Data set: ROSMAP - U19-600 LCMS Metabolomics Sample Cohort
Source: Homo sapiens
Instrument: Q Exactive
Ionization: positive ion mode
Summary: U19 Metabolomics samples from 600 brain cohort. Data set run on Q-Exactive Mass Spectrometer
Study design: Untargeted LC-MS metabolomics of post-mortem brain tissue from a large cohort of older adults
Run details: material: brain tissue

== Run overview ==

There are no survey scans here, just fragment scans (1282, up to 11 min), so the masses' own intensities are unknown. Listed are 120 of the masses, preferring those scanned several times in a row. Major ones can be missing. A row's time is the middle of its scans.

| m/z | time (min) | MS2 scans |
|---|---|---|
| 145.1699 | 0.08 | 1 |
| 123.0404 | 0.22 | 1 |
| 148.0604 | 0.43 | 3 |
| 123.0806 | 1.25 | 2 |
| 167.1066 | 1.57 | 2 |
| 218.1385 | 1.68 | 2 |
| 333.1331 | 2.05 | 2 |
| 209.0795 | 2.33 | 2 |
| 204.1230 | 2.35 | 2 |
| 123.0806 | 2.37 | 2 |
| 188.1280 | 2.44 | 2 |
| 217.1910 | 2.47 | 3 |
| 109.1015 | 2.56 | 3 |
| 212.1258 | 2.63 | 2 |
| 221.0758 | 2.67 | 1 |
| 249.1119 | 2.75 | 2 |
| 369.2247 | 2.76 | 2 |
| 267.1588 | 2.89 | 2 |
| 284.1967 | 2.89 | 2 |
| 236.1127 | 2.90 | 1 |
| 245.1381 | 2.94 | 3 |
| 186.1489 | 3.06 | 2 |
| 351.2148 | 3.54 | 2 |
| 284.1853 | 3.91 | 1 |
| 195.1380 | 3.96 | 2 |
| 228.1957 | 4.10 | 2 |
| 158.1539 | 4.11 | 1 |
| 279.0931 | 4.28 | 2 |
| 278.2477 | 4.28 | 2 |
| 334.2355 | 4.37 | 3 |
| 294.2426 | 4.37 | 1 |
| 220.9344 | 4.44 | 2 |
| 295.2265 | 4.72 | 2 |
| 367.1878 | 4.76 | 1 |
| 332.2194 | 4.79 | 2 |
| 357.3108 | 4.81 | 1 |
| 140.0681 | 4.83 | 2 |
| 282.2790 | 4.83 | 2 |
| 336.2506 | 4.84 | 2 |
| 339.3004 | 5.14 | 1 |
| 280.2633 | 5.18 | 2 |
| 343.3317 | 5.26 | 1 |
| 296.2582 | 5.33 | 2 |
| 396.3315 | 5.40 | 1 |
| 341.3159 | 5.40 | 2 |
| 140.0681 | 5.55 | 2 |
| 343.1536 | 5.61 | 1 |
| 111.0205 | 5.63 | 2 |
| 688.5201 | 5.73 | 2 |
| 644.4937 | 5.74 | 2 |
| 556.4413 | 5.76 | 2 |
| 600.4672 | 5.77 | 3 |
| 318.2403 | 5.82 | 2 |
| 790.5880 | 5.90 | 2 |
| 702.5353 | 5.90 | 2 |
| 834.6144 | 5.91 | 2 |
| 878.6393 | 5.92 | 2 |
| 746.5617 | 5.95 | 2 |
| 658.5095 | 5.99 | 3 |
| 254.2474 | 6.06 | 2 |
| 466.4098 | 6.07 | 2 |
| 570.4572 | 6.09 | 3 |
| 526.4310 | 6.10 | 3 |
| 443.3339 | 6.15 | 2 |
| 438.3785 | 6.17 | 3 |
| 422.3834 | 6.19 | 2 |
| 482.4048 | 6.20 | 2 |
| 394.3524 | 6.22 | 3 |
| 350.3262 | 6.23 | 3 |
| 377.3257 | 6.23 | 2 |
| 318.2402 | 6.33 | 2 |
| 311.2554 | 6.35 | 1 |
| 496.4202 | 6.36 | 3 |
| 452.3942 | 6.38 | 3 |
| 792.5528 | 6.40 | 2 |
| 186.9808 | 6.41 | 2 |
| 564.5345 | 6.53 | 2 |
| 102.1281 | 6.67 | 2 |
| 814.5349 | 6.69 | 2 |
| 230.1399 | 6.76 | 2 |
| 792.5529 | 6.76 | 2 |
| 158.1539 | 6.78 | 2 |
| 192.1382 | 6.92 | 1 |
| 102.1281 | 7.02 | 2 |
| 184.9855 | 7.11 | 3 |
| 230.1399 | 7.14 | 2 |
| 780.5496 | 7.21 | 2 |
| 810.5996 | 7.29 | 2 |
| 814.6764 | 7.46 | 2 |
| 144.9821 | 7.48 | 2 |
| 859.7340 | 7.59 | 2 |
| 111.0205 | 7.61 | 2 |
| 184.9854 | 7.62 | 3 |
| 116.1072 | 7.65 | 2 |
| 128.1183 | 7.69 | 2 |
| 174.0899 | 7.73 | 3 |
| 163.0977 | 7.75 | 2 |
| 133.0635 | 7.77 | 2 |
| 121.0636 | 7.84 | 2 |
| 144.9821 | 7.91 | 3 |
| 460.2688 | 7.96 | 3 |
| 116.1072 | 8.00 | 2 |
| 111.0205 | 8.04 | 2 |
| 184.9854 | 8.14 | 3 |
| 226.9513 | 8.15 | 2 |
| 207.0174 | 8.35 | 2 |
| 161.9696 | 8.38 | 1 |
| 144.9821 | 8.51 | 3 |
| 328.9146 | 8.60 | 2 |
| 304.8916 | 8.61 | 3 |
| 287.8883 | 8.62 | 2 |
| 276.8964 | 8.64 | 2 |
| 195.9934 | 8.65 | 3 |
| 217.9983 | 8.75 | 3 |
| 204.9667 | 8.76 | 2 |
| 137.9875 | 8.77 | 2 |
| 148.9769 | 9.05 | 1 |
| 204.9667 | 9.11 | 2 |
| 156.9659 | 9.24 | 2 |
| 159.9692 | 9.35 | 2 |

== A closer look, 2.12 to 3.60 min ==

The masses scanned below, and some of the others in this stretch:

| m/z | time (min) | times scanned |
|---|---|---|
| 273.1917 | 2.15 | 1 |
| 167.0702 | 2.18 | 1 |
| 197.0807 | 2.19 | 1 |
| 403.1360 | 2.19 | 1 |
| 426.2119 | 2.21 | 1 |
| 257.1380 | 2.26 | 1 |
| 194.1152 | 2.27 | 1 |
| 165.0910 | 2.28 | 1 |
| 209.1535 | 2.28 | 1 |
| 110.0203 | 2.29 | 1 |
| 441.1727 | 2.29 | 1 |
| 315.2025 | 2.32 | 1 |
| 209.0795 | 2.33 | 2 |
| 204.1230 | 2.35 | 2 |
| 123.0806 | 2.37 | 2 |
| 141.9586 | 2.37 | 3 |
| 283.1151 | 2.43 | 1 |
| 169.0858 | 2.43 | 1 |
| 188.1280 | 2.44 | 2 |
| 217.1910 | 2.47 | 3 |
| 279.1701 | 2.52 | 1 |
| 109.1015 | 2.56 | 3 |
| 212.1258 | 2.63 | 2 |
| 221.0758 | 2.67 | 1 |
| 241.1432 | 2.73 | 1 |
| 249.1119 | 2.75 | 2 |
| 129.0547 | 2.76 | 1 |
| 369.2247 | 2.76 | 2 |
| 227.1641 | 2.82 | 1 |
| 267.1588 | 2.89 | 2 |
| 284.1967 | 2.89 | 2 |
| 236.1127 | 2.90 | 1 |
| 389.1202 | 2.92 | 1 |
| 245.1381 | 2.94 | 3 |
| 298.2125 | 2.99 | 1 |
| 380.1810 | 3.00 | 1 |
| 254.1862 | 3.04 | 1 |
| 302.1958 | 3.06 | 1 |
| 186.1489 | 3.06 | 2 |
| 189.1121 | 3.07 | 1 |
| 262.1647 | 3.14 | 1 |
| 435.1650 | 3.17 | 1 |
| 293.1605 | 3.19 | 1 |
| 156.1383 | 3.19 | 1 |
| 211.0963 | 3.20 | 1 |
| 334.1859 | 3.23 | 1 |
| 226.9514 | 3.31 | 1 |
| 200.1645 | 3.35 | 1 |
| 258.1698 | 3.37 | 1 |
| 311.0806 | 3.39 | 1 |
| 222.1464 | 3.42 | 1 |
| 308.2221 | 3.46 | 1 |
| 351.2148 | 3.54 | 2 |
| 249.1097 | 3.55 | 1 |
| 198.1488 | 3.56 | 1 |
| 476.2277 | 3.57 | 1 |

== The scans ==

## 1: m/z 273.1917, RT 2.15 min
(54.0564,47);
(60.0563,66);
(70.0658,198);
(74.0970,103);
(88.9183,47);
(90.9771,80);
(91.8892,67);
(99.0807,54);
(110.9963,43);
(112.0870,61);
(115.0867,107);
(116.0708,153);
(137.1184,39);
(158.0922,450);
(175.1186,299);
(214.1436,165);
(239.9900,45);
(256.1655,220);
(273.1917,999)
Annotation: Tentatively Arg-C6:0, CCCCCC(=O)NC(CCCNC(=N)N)C(=O)O or a related isomer (C12H24N4O3, [M+H]+). This structure is predicted, not taken from a compound database. Confidence 0.63. Likely class: Carboxylic acids and derivatives.
Peak formulas, by exact mass:
- 273.1917 C12H25N4O3+ (precursor)
- 256.1655 C12H22N3O3+ (NH3 lost)
- 214.1436 C11H20NO3+ (CH5N3 lost)
- 175.1186 C6H15N4O2+ (C6H10O lost)
- 158.0922 C6H12N3O2+
- 116.0708 C5H10NO2+
- 115.0867 C5H11N2O+
- 112.0870 C5H10N3+
- 99.0807 C6H11O+
- 74.0970 C4H12N+
- 70.0658 C4H8N+

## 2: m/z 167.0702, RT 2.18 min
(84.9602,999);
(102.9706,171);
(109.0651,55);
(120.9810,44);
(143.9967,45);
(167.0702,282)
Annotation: Ion formula C9H11O3+; adduct and structure open. May be an in-source fragment. Some main peaks are unassigned, so the spectrum may be mixed.

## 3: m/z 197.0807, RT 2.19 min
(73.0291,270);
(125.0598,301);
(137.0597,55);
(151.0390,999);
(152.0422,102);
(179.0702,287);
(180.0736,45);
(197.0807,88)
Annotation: [M+H]+ of C10H12O4; best candidate, uncertain: beta-Hydroxypropiovanillone, COc1cc(C(=O)CCO)ccc1O. Confidence 0.57. Likely class: Organooxygen compounds.
Peak formulas, by exact mass:
- 197.0807 C10H13O4+ (precursor)
- 179.0702 C10H11O3+ (H2O lost)
- 151.0390 C8H7O3+ (C2H6O lost)
- 137.0597 C8H9O2+ (C2H4O2 lost)
- 125.0598 C7H9O2+ (C3H4O2 lost)
- 73.0291 C3H5O2+
Candidates for C10H12O4 [M+H]+, with the chance of each:
- beta-Hydroxypropiovanillone, COc1cc(C(=O)CCO)ccc1O (57%)
- 3-hydroxy-1-(3-hydroxy-4-methoxyphenyl)propan-1-one, COc1ccc(C(=O)CCO)cc1O (3%)
- something else (40%)

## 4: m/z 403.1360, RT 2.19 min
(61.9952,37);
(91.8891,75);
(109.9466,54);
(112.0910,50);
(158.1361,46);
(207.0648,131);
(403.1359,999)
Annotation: Best ion formula, uncertain: C16H28KO9+. This ion alone may not settle the call.

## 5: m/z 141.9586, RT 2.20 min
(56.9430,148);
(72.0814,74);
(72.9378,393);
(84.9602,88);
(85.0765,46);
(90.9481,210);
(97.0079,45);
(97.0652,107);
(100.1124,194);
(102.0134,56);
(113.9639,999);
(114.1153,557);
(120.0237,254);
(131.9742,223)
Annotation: Reads as inorganic or metal-containing ion. Confidence 0.80.

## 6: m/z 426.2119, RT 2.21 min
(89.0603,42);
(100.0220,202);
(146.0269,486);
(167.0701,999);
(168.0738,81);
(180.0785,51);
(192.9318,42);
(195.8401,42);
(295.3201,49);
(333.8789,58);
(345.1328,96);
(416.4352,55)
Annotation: Best ion formula, uncertain: C21H32NO8+. A better scan would help confirm this. Confidence 0.80.
Peak formulas, by exact mass:
- 167.0701 C9H11O3+
- 89.0603 C4H9O2+

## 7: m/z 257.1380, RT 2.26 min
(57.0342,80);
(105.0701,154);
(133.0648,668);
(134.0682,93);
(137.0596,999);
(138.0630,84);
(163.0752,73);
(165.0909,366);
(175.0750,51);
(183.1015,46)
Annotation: [M+H]+ of C13H20O5; best candidate, uncertain: 2-[4-(3-Hydroxypropyl)-2-methoxyphenoxy]-1,3-propanediol, COc1cc(CCCO)ccc1OC(CO)CO. Confidence 0.64. Likely class: Phenol ethers.
Peak formulas, by exact mass:
- 183.1015 C10H15O3+ (C3H6O2 lost)
- 175.0750 C11H11O2+
- 165.0909 C10H13O2+ (C3H8O3 lost)
- 163.0752 C10H11O2+
- 137.0596 C8H9O2+
- 133.0648 C9H9O+
- 105.0701 C8H9+
- 57.0342 C3H5O+
Candidates for C13H20O5 [M+H]+, with the chance of each:
- 2-[4-(3-Hydroxypropyl)-2-methoxyphenoxy]-1,3-propanediol, COc1cc(CCCO)ccc1OC(CO)CO (64%)
- something else (36%)

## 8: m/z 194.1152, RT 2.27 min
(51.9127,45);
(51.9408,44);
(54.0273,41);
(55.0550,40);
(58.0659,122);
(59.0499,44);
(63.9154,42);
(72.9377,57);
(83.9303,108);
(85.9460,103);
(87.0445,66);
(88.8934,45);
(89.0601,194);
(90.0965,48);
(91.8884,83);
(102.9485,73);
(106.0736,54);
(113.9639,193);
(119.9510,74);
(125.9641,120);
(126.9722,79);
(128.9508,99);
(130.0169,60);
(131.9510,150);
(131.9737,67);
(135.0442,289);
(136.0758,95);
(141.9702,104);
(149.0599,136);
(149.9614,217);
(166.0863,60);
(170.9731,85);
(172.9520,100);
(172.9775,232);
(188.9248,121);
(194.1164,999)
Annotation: Reads as inorganic or metal-containing ion. A better scan would help confirm this. Confidence 0.78.

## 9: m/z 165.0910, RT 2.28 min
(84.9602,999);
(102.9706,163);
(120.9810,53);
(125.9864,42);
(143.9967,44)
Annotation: Ion formula C10H13O2+; adduct and structure open. A better scan would help confirm this. Some main peaks are unassigned, so the spectrum may be mixed.

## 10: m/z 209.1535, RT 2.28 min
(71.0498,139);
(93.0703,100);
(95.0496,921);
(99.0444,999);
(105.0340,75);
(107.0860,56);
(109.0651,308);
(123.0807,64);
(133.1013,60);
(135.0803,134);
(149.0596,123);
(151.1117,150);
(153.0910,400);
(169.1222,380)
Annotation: Ion C13H21O2+, likely [M+H]+ of C13H20O2; structure open. Confidence 0.79.
Peak formulas, by exact mass:
- 169.1222 C10H17O2+ (C3H4 lost)
- 153.0910 C9H13O2+ (C4H8 lost)
- 151.1117 C10H15O+ (C3H6O lost)
- 135.0803 C9H11O+ (C4H10O lost)
- 133.1013 C10H13+ (C3H8O2 lost)
- 123.0807 C8H11O+ (C5H10O lost)
- 109.0651 C7H9O+
- 107.0860 C8H11+
- 105.0340 C7H5O+
- 99.0444 C5H7O2+
- 95.0496 C6H7O+
- 93.0703 C7H9+
- 71.0498 C4H7O+

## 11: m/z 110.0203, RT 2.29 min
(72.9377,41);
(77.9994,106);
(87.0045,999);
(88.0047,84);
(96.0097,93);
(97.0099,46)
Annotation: Reads as inorganic or metal-containing ion. A better scan would help confirm this. Confidence 0.89.

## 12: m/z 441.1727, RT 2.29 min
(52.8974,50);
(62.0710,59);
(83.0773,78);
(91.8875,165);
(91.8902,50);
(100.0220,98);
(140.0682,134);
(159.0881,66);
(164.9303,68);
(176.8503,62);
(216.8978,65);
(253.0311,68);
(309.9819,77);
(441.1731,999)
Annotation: Ion formula C19H30NaO10+; adduct and structure open. A better scan would help confirm this.

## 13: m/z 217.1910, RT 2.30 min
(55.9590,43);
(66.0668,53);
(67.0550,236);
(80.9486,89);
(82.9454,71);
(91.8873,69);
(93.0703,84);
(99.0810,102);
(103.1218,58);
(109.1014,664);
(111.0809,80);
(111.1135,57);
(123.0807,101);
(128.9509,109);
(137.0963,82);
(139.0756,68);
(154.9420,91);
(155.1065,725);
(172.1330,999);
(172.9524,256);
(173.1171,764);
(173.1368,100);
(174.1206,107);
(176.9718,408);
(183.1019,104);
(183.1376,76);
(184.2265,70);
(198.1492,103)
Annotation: Best ion formula, uncertain: C11H25N2O2+. This ion alone may not settle the call. Some main peaks are unassigned, so the spectrum may be mixed.

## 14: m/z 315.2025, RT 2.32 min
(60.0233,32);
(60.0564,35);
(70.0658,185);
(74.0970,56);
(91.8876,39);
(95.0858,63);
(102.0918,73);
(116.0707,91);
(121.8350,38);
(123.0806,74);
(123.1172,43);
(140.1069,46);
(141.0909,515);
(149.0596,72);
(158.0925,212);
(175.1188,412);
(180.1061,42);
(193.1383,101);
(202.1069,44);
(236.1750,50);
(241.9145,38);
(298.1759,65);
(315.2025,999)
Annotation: Ion C14H27N4O4+, likely [M+H]+ of C14H26N4O4; structure open. Confidence 0.90. Likely class: Carboxylic acids and derivatives.
Peak formulas, by exact mass:
- 315.2025 C14H27N4O4+ (precursor)
- 298.1759 C14H24N3O4+ (NH3 lost)
- 202.1069 C9H16NO4+
- 175.1188 C6H15N4O2+
- 158.0925 C6H12N3O2+
- 149.0596 C9H9O2+
- 141.0909 C8H13O2+
- 140.1069 C8H14NO+
- 123.1172 C9H15+
- 123.0806 C8H11O+
- 116.0707 C5H10NO2+
- 102.0918 C5H12NO+
- 95.0858 C7H11+
- 74.0970 C4H12N+
- 70.0658 C4H8N+
Candidates for C14H26N4O4 [M+H]+, with the chance of each:
- CCCCC(=O)CCC(=O)NC(CCCNC(=N)N)C(=O)O (in silico) (13%)
- CCCCCC(=O)CC(=O)NC(CCCNC(=N)N)C(=O)O (in silico) (4%)
- CCCC(=O)CCCC(=O)NC(CCCNC(=N)N)C(=O)O (in silico) (3%)
- something else (80%)

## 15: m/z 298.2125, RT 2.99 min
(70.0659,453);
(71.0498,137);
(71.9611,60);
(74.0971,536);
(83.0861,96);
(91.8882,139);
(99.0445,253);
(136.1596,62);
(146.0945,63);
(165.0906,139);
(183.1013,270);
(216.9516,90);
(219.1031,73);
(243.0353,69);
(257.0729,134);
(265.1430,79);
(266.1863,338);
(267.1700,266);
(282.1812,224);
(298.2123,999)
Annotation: Mass differences fit CH5N to 267.1700, CH4O to 266.1863, C6H10O5 to 136.1596. By mass alone: 99.0445 C5H7O2+, 83.0861 C6H11+.

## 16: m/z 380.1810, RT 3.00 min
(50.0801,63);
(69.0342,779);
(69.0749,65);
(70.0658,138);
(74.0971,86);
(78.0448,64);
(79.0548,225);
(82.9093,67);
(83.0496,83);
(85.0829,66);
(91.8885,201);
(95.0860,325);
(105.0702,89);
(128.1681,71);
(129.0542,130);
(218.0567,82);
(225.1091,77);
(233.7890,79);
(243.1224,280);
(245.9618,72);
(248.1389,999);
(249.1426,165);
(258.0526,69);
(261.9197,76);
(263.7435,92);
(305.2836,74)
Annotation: Best ion formula, uncertain: C18H26N3O6+. Confidence 0.50.
Peak formulas, by exact mass:
- 248.1389 C13H18N3O2+
- 243.1224 C12H19O5+
- 225.1091 C7H17N2O6+
- 218.0567 C10H8N3O3+
- 129.0542 C6H9O3+
- 105.0702 C8H9+
- 95.0860 C7H11+
- 83.0496 C5H7O+
- 79.0548 C6H7+
- 74.0971 C4H12N+
- 70.0658 C4H8N+
- 69.0342 C4H5O+
Candidates for C18H25N3O6 [M+H]+, with the chance of each:
- CCCCCC(=O)Cc1cnc2ccn(C3OC(CO)C(O)C3O)c(=O)n12 (35%)
- something else (65%)

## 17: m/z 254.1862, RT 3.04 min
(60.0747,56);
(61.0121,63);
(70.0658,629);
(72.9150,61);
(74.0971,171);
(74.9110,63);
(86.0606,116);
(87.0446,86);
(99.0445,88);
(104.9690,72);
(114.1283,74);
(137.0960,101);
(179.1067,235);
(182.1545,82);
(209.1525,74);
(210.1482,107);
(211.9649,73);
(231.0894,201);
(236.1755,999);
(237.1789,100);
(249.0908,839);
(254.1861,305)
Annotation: Best ion formula, uncertain: C13H24N3O2+. Confidence 0.55.
Peak formulas, by exact mass:
- 254.1861 C13H24N3O2+ (precursor)
- 236.1755 C13H22N3O+ (H2O lost)
- 182.1545 C11H20NO+ (C2H4N2O lost)
- 179.1067 C11H15O2+ (C2H9N3 lost)
- 137.0960 C9H13O+
- 114.1283 C7H16N+
- 99.0445 C5H7O2+
- 87.0446 C4H7O2+
- 86.0606 C4H8NO+
- 74.0971 C4H12N+
- 70.0658 C4H8N+

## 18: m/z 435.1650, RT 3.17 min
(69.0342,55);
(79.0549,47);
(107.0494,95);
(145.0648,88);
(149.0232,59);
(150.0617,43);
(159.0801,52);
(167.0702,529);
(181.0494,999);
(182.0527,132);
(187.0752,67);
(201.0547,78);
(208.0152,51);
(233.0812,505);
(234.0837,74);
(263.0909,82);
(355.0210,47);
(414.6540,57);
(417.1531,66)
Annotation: Ion C22H27O9+, likely [M+H]+ of C22H26O9; structure open. Confidence 0.94. Likely class: Furanoid lignans.
Peak formulas, by exact mass:
- 263.0909 C14H15O5+
- 233.0812 C13H13O4+
- 201.0547 C12H9O3+
- 187.0752 C12H11O2+
- 181.0494 C9H9O4+
- 167.0702 C9H11O3+
- 159.0801 C11H11O+
- 149.0232 C8H5O3+
- 145.0648 C10H9O+
- 107.0494 C7H7O+
- 79.0549 C6H7+
- 69.0342 C4H5O+
Candidates for C22H26O9 [M+H]+, with the chance of each:
- Ciwujiatone, COc1cc(C(=O)C2COC(c3cc(OC)c(O)c(OC)c3)C2CO)cc(OC)c1O (45%)
- COc1cc(C2OCC3C2COC3(O)c2cc(OC)c(O)c(OC)c2)cc(OC)c1O (in silico) (3%)
- something else (52%)

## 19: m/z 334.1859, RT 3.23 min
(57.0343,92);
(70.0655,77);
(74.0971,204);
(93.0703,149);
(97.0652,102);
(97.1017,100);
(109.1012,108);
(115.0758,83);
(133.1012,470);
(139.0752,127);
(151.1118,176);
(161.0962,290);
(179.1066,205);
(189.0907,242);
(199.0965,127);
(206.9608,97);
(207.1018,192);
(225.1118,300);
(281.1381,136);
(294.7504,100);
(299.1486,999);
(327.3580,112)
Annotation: Ion formula C15H28NO7+; adduct and structure open. Confidence 1.00.
Peak formulas, by exact mass:
- 299.1486 C15H23O6+ (H2O + NH3 lost)
- 281.1381 C15H21O5+ (2 H2O + NH3 lost)
- 225.1118 C12H17O4+
- 207.1018 C12H15O3+
- 199.0965 C10H15O4+
- 189.0907 C12H13O2+
- 179.1066 C11H15O2+
- 161.0962 C11H13O+
- 151.1118 C10H15O+
- 139.0752 C8H11O2+
- 133.1012 C10H13+
- 115.0758 C6H11O2+
- 109.1012 C8H13+
- 97.1017 C7H13+
- 97.0652 C6H9O+
- 93.0703 C7H9+
- 57.0343 C3H5O+

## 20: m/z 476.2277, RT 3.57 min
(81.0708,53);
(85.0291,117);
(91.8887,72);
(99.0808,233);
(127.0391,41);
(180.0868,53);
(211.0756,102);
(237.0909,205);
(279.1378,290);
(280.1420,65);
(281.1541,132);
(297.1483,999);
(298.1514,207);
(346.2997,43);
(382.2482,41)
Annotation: Ion C25H34NO8+, likely [M+NH4]+ of C25H30O8; structure open. Confidence 0.97.
Peak formulas, by exact mass:
- 297.1483 C19H21O3+
- 281.1541 C19H21O2+
- 279.1378 C19H19O2+
- 237.0909 C16H13O2+
- 211.0756 C14H11O2+
- 180.0868 C6H14NO5+
- 127.0391 C6H7O3+
- 99.0808 C6H11O+
- 85.0291 C4H5O2+
- 81.0708 C6H9+
Candidates for C25H30O8 [M+NH4]+, with the chance of each:
- O=C1CCCCc2ccc(O)c(c2)-c2cc(ccc2OC2OC(CO)C(O)C(O)C2O)CC1 (14%)
- O=C1CCCCc2ccc(OC3OC(CO)C(O)C(O)C3O)c(c2)Oc2ccc(cc2)CC1 (11%)
- something else (75%)

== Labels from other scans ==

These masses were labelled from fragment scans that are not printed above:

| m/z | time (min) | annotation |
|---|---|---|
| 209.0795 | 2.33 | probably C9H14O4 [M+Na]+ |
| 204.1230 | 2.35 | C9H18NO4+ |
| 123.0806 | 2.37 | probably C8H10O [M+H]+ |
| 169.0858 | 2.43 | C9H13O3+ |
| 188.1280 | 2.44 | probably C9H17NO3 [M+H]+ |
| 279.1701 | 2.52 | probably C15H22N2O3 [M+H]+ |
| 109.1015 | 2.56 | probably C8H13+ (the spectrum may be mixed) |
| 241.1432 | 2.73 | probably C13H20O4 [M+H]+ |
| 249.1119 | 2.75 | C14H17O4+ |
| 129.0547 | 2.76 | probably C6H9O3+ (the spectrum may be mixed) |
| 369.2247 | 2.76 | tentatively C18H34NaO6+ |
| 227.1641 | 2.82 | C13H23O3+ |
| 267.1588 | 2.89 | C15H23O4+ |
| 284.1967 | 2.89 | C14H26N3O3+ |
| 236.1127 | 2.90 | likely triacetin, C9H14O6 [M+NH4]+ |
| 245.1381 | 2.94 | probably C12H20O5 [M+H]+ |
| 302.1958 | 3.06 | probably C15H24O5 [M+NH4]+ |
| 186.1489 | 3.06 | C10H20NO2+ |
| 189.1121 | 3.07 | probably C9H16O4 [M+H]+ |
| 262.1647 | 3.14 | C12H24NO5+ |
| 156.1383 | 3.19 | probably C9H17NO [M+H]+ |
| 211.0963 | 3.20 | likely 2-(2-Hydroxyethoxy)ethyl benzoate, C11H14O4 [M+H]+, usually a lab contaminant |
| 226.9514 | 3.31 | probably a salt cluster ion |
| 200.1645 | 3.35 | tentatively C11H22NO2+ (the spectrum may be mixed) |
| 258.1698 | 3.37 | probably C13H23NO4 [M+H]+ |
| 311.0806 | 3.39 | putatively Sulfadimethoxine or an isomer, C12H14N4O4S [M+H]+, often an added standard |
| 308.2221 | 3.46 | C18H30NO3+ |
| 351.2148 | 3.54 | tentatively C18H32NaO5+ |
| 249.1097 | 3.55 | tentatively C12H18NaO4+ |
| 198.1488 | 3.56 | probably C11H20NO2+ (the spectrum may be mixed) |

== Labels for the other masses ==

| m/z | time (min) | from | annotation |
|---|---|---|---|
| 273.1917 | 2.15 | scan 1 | tentatively Arg-C6:0 or an isomer, C12H24N4O3 [M+H]+ |
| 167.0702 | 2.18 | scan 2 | probably C9H11O3+ (the spectrum may be mixed) |
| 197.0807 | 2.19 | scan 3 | tentatively beta-Hydroxypropiovanillone, C10H12O4 [M+H]+ |
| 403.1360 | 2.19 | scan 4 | tentatively C16H28KO9+ |
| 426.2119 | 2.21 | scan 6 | tentatively C21H32NO8+ |
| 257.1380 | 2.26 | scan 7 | tentatively 2-[4-(3-Hydroxypropyl)-2-methoxyphenoxy]-1,3-propanediol, C13H20O5 [M+H]+ |
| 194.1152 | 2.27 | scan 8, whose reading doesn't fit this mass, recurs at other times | unlabelled (perhaps background, or a peak's tail) |
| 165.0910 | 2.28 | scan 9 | probably C10H13O2+ (the spectrum may be mixed) |
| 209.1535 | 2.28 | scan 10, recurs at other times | probably C13H20O2 [M+H]+ (perhaps background, or a peak's tail) |
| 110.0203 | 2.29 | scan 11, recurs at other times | probably an inorganic or metal-containing ion (perhaps background, or a peak's tail) |
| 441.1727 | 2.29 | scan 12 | probably C19H30NaO10+ |
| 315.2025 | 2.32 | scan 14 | probably C14H26N4O4 [M+H]+ |
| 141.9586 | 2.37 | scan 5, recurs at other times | probably an inorganic or metal-containing ion (perhaps background, or a peak's tail) |
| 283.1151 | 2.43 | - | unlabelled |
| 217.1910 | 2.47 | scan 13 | tentatively C11H25N2O2+ (the spectrum may be mixed) |
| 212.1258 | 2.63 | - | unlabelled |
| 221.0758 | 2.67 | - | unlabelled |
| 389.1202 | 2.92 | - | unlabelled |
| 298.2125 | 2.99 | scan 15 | unlabelled |
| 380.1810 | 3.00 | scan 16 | tentatively C18H26N3O6+ |
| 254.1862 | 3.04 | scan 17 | tentatively C13H24N3O2+ |
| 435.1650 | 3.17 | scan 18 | probably C22H26O9 [M+H]+ |
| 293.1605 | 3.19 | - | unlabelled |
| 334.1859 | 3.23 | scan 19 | C15H28NO7+ |
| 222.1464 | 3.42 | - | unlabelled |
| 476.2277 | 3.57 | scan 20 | probably C25H30O8 [M+NH4]+ |